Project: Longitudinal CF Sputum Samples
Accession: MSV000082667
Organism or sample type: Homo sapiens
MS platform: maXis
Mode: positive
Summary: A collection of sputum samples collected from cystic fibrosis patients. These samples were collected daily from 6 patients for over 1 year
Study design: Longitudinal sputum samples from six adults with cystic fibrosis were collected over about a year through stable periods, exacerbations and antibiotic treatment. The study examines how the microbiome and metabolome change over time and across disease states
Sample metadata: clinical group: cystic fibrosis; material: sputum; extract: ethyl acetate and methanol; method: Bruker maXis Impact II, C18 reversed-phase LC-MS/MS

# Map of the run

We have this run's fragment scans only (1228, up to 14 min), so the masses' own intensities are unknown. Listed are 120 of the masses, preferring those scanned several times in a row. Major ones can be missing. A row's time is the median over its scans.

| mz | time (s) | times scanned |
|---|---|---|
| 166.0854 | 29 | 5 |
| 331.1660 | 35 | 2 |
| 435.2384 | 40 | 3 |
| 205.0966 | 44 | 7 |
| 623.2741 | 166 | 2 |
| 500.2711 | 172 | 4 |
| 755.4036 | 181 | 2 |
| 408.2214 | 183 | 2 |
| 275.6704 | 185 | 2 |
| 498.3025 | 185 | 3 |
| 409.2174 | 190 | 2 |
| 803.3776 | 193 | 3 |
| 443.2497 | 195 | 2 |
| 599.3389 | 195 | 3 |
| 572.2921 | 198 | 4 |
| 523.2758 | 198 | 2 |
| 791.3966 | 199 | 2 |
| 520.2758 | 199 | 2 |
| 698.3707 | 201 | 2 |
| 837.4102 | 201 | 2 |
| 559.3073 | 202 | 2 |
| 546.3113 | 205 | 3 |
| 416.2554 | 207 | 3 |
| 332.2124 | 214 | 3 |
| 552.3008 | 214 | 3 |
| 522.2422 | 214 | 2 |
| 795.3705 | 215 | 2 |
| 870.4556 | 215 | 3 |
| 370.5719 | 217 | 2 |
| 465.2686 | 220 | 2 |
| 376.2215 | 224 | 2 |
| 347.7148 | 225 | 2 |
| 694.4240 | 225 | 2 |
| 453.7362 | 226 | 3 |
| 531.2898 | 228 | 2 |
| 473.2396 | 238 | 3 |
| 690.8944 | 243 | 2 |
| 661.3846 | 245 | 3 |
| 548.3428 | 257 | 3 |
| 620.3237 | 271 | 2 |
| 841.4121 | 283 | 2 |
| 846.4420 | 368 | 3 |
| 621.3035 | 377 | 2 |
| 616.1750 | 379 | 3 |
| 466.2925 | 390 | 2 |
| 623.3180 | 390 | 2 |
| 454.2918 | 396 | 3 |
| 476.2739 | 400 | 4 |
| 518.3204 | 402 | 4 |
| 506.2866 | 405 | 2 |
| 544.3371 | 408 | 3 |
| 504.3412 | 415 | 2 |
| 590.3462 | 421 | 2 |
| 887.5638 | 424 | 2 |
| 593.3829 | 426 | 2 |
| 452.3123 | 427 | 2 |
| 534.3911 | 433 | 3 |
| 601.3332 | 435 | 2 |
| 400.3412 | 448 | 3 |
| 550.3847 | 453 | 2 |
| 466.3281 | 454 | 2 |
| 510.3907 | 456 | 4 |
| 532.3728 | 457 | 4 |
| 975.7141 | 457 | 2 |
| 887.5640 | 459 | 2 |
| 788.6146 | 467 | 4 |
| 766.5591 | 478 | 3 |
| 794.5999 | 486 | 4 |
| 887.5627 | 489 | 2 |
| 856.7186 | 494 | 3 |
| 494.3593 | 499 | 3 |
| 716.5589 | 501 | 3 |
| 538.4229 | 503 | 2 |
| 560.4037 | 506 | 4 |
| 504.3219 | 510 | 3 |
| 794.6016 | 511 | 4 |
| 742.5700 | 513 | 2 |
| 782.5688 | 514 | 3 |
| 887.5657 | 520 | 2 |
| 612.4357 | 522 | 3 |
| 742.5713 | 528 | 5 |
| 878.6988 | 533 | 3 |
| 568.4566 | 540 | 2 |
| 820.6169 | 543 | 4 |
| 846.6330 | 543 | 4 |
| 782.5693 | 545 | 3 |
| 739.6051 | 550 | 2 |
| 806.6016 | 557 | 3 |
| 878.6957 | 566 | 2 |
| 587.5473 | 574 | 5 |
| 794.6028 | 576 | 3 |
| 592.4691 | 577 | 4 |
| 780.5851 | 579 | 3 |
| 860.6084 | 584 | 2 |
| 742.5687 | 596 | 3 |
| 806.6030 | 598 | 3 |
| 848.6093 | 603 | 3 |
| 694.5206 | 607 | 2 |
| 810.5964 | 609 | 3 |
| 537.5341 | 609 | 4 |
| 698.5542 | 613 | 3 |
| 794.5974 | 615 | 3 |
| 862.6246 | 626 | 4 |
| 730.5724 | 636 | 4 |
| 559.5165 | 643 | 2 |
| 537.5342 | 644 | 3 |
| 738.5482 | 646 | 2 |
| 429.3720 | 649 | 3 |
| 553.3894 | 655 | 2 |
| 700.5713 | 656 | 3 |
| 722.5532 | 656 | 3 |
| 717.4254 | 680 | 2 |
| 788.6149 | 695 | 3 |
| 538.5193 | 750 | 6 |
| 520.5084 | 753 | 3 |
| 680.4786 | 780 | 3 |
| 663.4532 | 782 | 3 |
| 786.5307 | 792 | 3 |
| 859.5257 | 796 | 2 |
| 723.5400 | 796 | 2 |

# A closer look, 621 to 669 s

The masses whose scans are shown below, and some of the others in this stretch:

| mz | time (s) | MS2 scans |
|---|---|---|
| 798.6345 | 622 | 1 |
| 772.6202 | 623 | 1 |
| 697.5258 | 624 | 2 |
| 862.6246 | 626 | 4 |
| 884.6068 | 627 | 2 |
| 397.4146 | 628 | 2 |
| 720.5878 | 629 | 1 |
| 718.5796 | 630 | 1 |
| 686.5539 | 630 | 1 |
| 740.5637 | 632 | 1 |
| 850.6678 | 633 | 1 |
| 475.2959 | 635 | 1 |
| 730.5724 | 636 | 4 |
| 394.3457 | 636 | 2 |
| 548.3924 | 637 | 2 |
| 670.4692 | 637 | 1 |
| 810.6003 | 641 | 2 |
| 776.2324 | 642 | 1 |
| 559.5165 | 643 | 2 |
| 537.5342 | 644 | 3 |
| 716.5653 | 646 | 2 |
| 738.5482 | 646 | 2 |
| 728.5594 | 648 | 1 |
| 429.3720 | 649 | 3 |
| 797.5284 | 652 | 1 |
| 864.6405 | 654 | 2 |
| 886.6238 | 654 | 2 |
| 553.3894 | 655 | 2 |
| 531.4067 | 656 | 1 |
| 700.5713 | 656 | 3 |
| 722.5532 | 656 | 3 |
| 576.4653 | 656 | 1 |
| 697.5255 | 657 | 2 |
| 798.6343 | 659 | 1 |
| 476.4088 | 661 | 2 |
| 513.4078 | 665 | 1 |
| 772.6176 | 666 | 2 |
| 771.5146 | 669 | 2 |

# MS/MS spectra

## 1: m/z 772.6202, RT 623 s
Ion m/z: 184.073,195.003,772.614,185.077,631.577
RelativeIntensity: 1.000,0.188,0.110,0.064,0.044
Lipid: PC O-36:2 (C44H86NO7P, [M+H]+).
Annotated peaks: m/z 772.614 precursor; m/z 631.577 C38H80O4P+; m/z 184.073 C5H15NO4P+

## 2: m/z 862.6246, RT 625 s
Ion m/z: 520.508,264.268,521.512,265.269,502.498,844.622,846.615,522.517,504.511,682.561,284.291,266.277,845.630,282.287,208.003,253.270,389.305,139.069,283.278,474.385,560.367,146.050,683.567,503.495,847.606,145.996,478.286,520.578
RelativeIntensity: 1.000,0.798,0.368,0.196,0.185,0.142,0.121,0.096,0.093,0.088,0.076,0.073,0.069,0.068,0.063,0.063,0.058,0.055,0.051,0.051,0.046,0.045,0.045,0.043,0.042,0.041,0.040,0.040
Level 3: C46H87NO13 | [M+H]+ | Hex2Cer 18:1;O2/16:0 or isomer. (dihexosylceramide).
Annotated peaks: m/z 682.561 C40H76NO7+; m/z 520.508 C34H66NO2+; m/z 504.511 C34H66NO+; m/z 502.498 C34H64NO+; m/z 264.268 C18H34N+

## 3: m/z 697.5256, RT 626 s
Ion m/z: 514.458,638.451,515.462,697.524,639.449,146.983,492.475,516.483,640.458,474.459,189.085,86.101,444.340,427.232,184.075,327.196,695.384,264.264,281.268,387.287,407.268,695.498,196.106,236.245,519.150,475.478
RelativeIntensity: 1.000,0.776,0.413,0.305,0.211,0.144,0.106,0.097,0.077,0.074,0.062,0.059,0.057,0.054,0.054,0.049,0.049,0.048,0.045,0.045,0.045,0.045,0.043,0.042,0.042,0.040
C37H75N2NaO6P+; most likely C37H75N2O6P as [M+Na]+. No structure assigned. Estimated probability 0.94.
Annotated peaks: m/z 697.524 precursor; m/z 638.451 C34H66NNaO6P+ (loss of C3H9N); m/z 474.459 C30H61NNaO+; m/z 427.232 C19H37N2NaO5P+; m/z 407.268 C22H41NaO3P+; m/z 264.264 C16H35NNa+; m/z 146.983 C4H4O4P+

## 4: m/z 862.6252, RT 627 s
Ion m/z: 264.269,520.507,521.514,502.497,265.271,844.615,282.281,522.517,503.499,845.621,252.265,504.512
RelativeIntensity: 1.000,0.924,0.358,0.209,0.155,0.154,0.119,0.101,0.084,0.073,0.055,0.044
Hex2Cer 18:1;O2/16:0, C46H87NO13, [M+H]+ (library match). Belongs to dihexosylceramide.
Annotated peaks: m/z 844.615 C46H86NO12+ (loss of H2O); m/z 520.507 C34H66NO2+; m/z 504.512 C34H66NO+; m/z 502.497 C34H64NO+; m/z 264.269 C18H34N+

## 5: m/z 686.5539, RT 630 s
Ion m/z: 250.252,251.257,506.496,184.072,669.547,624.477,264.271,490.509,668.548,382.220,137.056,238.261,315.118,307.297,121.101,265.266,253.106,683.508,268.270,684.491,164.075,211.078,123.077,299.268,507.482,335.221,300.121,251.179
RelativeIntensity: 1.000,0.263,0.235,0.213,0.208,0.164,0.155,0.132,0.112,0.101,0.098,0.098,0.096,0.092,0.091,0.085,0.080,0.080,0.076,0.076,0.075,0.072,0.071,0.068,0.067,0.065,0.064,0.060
Probably HexCer 33:1;O2, C39H75NO8, as [M+H]+. Estimated probability 0.75.
Annotated peaks: m/z 624.477 C36H66NO7+; m/z 335.221 C20H31O4+; m/z 307.297 C21H39O+; m/z 253.106 C13H17O5+; m/z 251.179 C19H23+; m/z 250.252 C17H32N+; m/z 121.101 C9H13+

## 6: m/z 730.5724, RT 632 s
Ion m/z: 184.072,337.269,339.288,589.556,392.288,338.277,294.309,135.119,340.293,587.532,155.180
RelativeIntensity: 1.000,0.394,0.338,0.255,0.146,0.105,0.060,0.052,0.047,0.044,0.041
The ion is C41H81NO7P+. Estimated probability 1.00. Class: Glycerophospholipids.
Annotated peaks: m/z 589.556 C39H73O3+; m/z 587.532 C39H71O3+; m/z 392.288 C20H43NO4P+; m/z 339.288 C21H39O3+; m/z 337.269 C21H37O3+; m/z 184.072 C5H15NO4P+

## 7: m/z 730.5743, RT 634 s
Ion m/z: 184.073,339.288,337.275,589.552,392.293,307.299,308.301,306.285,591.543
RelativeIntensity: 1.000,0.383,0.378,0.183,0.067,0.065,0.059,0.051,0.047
The ion is C41H81NO7P+. Estimated probability 1.00. Class: Glycerophospholipids.
Annotated peaks: m/z 591.543 C35H76O4P+; m/z 589.552 C39H73O3+; m/z 392.293 C27H38NO+; m/z 339.288 C21H39O3+; m/z 337.275 C24H35N+•; m/z 307.299 C21H39O+; m/z 184.073 C5H15NO4P+

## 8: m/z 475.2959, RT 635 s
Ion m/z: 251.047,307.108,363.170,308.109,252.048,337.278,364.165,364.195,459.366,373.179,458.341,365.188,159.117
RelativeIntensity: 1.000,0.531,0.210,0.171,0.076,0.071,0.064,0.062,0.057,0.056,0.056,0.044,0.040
C28H44O4P+; most likely C28H43O4P as [M+H]+. No structure assigned.

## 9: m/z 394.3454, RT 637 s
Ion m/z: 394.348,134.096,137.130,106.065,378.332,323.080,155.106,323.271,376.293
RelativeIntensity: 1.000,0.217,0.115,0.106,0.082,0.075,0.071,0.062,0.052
Likely DODPA, CC(C)(C)CC(C)(C)c1ccc(Nc2ccc(C(C)(C)CC(C)(C)C)cc2)cc1 (C28H43N, [M+H]+).

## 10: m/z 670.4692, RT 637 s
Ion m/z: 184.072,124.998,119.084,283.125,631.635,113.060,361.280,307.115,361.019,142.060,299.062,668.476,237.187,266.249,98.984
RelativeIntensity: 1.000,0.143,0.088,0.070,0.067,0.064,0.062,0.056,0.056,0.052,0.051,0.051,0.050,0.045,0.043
By mass alone: 119.084 C9H11+, 113.060 C6H9O2+.

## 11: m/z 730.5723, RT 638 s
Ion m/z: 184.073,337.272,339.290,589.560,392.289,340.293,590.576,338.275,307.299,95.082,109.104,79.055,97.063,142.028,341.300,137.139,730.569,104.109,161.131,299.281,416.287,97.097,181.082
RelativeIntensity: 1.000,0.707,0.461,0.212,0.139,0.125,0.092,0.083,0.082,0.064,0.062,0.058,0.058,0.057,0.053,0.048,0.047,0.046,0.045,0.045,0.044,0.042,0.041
The ion is C41H81NO7P+. Estimated probability 1.00. Class: Glycerophospholipids.
Annotated peaks: m/z 730.569 precursor; m/z 392.289 C20H43NO4P+; m/z 339.290 C24H37N+•; m/z 337.272 C21H37O3+; m/z 307.299 C21H39O+; m/z 161.131 C12H17+; m/z 79.055 C6H7+

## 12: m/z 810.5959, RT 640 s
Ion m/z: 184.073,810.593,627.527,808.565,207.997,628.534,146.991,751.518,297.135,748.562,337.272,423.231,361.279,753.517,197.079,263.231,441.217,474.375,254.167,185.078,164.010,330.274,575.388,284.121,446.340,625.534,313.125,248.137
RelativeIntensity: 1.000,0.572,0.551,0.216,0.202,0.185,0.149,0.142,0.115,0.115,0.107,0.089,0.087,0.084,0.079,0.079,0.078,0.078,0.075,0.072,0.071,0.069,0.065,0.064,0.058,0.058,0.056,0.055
Probably PC 38:4, C46H84NO8P, as [M+H]+. Estimated probability 0.75.
Annotated peaks: m/z 810.593 precursor; m/z 751.518 C43H76O8P+ (loss of C3H9N); m/z 748.562 C44H79NO6P+ (loss of C2H6O2); m/z 337.272 C21H37O3+; m/z 297.135 C18H19NO3+•; m/z 197.079 C10H13O4+; m/z 184.073 C5H15NO4P+; m/z 164.010 C4H7NO4P+

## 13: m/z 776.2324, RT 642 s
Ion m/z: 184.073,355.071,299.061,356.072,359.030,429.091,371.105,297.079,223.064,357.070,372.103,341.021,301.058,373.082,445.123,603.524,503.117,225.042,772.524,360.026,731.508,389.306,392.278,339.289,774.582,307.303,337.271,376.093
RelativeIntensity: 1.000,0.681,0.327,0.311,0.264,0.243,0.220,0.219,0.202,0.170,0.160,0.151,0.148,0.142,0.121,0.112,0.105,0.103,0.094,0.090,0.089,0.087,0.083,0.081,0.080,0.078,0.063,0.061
Reads as siloxane background ion. Estimated probability 0.95.

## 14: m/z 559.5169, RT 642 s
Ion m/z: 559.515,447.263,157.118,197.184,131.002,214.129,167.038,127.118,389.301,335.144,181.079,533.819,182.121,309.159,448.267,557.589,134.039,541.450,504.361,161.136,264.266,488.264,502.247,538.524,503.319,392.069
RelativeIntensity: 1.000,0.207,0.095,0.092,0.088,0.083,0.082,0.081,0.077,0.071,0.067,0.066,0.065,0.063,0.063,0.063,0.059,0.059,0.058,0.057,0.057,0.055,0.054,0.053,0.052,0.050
Best ion formula, uncertain: C34H68N2NaO2+. Another ion of the same compound would help confirm this.

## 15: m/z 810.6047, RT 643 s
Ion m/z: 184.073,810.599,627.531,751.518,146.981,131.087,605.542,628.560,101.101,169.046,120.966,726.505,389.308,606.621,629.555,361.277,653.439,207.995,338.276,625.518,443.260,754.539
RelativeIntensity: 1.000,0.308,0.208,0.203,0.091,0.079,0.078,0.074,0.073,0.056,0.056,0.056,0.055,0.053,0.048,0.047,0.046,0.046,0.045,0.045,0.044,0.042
A weak lead: PC 38:4, C46H84NO8P, [M+H]+. This scan alone may not settle the call. Estimated probability 0.59.
Annotated peaks: m/z 810.599 precursor; m/z 751.518 C43H76O8P+ (loss of C3H9N); m/z 726.505 C40H73NO8P+ (loss of C6H12); m/z 627.531 C41H71O4+; m/z 184.073 C5H15NO4P+

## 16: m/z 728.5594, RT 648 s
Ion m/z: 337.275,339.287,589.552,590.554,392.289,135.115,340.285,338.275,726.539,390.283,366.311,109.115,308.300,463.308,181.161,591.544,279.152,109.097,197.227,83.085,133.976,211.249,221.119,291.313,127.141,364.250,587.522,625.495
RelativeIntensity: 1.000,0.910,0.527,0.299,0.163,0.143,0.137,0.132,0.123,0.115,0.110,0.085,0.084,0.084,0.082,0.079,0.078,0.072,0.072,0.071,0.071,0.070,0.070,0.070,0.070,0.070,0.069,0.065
The ion is C41H79NO7P+. Estimated probability 0.99. Class: Glycerophospholipids.
Annotated peaks: m/z 591.544 C35H76O4P+; m/z 589.552 C39H73O3+; m/z 392.289 C20H43NO4P+; m/z 339.287 C21H39O3+; m/z 337.275 C24H35N+•; m/z 83.085 C6H11+

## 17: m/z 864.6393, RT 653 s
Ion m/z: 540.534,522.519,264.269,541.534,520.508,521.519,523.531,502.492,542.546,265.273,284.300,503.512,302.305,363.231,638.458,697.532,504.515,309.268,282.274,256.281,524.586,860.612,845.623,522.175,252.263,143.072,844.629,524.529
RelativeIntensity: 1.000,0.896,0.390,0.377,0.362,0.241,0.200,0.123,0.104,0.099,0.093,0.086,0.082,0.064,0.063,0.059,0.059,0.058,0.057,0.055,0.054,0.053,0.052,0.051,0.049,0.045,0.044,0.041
C46H90NO13+; most likely C46H89NO13 as [M+H]+. No structure assigned. Estimated probability 0.92. Class: Sphingolipids.
Annotated peaks: m/z 542.546 C34H72NO3+; m/z 540.534 C34H70NO3+; m/z 522.519 C34H68NO2+; m/z 520.508 C34H66NO2+; m/z 363.231 C25H31O2+; m/z 302.305 C18H40NO2+; m/z 264.269 C18H34N+

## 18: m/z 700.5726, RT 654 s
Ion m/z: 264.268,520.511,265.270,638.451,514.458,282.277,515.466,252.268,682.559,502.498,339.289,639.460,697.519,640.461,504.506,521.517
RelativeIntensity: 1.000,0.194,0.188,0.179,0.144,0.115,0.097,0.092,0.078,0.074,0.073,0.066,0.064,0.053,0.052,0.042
Lipid: HexCer 18:1;O2/16:0 (C40H77NO8, [M+H]+). Double-bond positions are not determined.
Annotated peaks: m/z 682.559 C40H76NO7+ (loss of H2O); m/z 515.466 C31H63O5+; m/z 502.498 C34H64NO+; m/z 282.277 C18H36NO+; m/z 264.268 C18H34N+; m/z 252.268 C17H34N+

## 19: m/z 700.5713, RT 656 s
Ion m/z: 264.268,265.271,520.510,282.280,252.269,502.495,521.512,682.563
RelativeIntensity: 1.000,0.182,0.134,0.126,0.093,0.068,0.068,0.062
[M+H]+ of HexCer 18:1;O2/16:0, C40H77NO8 (rule-based lipid annotation).
Annotated peaks: m/z 502.495 C34H64NO+; m/z 264.268 C18H34N+

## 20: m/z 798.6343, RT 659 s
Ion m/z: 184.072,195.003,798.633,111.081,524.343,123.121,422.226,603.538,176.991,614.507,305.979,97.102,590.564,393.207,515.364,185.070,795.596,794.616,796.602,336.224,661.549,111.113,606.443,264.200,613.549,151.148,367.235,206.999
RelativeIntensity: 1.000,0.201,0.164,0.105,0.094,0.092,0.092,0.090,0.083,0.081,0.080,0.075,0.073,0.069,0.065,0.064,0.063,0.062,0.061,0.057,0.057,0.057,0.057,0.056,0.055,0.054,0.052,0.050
ether phosphatidylcholine; PC O-38:3; C46H88NO7P; [M+H]+.
Annotated peaks: m/z 798.633 precursor; m/z 613.549 C41H73O3+; m/z 606.443 C32H65NO7P+; m/z 422.226 C19H37NO7P+; m/z 367.235 C21H36O3P+; m/z 195.003 C5H8O6P+; m/z 184.072 C5H15NO4P+; m/z 151.148 C11H19+; m/z 97.102 C7H13+

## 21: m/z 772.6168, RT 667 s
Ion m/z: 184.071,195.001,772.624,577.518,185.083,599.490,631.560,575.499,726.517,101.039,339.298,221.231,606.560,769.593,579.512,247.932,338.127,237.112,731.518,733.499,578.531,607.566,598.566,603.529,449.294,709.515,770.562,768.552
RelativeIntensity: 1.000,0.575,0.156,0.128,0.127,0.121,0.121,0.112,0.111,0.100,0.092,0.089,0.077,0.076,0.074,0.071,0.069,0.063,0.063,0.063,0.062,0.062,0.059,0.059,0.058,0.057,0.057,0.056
Level 3: PC O-36:2 | C44H86NO7P | [M+H]+.
Annotated peaks: m/z 772.624 precursor; m/z 631.560 C41H75O4+; m/z 606.560 C42H72NO+; m/z 603.529 C39H71O4+; m/z 577.518 C37H69O4+; m/z 575.499 C37H67O4+; m/z 237.112 C13H17O4+; m/z 185.083 C12H11NO+•; m/z 101.039 C8H5+

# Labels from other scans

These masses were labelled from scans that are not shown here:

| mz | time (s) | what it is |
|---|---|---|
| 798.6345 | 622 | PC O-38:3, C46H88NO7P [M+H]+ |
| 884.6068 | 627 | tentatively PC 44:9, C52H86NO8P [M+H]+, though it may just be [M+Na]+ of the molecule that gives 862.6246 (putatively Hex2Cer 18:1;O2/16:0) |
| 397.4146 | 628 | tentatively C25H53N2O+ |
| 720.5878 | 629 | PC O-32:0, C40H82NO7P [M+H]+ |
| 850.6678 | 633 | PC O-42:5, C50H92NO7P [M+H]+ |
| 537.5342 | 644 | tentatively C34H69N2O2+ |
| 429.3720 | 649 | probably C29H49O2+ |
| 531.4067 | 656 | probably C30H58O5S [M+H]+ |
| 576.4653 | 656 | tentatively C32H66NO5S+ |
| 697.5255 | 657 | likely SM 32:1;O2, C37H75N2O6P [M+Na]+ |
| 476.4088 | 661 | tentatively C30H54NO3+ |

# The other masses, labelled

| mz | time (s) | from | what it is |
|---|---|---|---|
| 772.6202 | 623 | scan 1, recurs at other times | PC O-36:2, C44H86NO7P [M+H]+ (perhaps background, or a peak's tail) |
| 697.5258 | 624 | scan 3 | probably C37H75N2O6P [M+Na]+ |
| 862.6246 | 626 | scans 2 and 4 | putatively Hex2Cer 18:1;O2/16:0, C46H87NO13 [M+H]+ |
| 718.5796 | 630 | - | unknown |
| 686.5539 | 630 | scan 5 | likely HexCer 33:1;O2, C39H75NO8 [M+H]+ |
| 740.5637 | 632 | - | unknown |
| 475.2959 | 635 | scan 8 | probably C28H43O4P [M+H]+ |
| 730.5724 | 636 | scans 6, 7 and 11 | C41H81NO7P+ |
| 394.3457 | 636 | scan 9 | likely DODPA, C28H43N [M+H]+, usually a lab contaminant |
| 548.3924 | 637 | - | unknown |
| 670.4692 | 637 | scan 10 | unknown |
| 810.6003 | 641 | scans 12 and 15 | likely PC 38:4, C46H84NO8P [M+H]+ |
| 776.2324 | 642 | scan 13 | probably a siloxane background ion |
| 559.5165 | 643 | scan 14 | tentatively C34H68N2NaO2+ |
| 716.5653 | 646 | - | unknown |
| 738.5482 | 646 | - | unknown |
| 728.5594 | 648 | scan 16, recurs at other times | C41H79NO7P+ (perhaps background, or a peak's tail) |
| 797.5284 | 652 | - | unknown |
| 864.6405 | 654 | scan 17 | probably C46H89NO13 [M+H]+ |
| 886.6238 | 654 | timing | probably [M+Na]+ of the molecule that gives 864.6405 (C46H89NO13) |
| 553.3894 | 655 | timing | probably [M+Na]+ of the molecule that gives 531.4067 (C30H58O5S) |
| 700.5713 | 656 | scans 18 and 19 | HexCer 18:1;O2/16:0, C40H77NO8 [M+H]+ |
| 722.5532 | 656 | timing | probably [M+Na]+ of the molecule that gives 700.5713 (HexCer 18:1;O2/16:0) |
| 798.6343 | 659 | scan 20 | PC O-38:3, C46H88NO7P [M+H]+ |
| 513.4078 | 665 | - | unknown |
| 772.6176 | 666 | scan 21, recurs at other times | PC O-36:2, C44H86NO7P [M+H]+ (perhaps background, or a peak's tail) |
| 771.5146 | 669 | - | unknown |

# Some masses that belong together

- At 654 s, 2 masses probably come from one molecule, C46H89NO13: 864.6405 [M+H]+ and 886.6238 [M+Na]+.
- At 656 s, 2 masses probably come from one molecule, C30H58O5S: 531.4067 [M+H]+ and 553.3894 [M+Na]+.
- At 656 s, 2 masses probably come from one molecule, HexCer 18:1;O2/16:0 (C40H77NO8): 700.5713 [M+H]+ and 722.5532 [M+Na]+.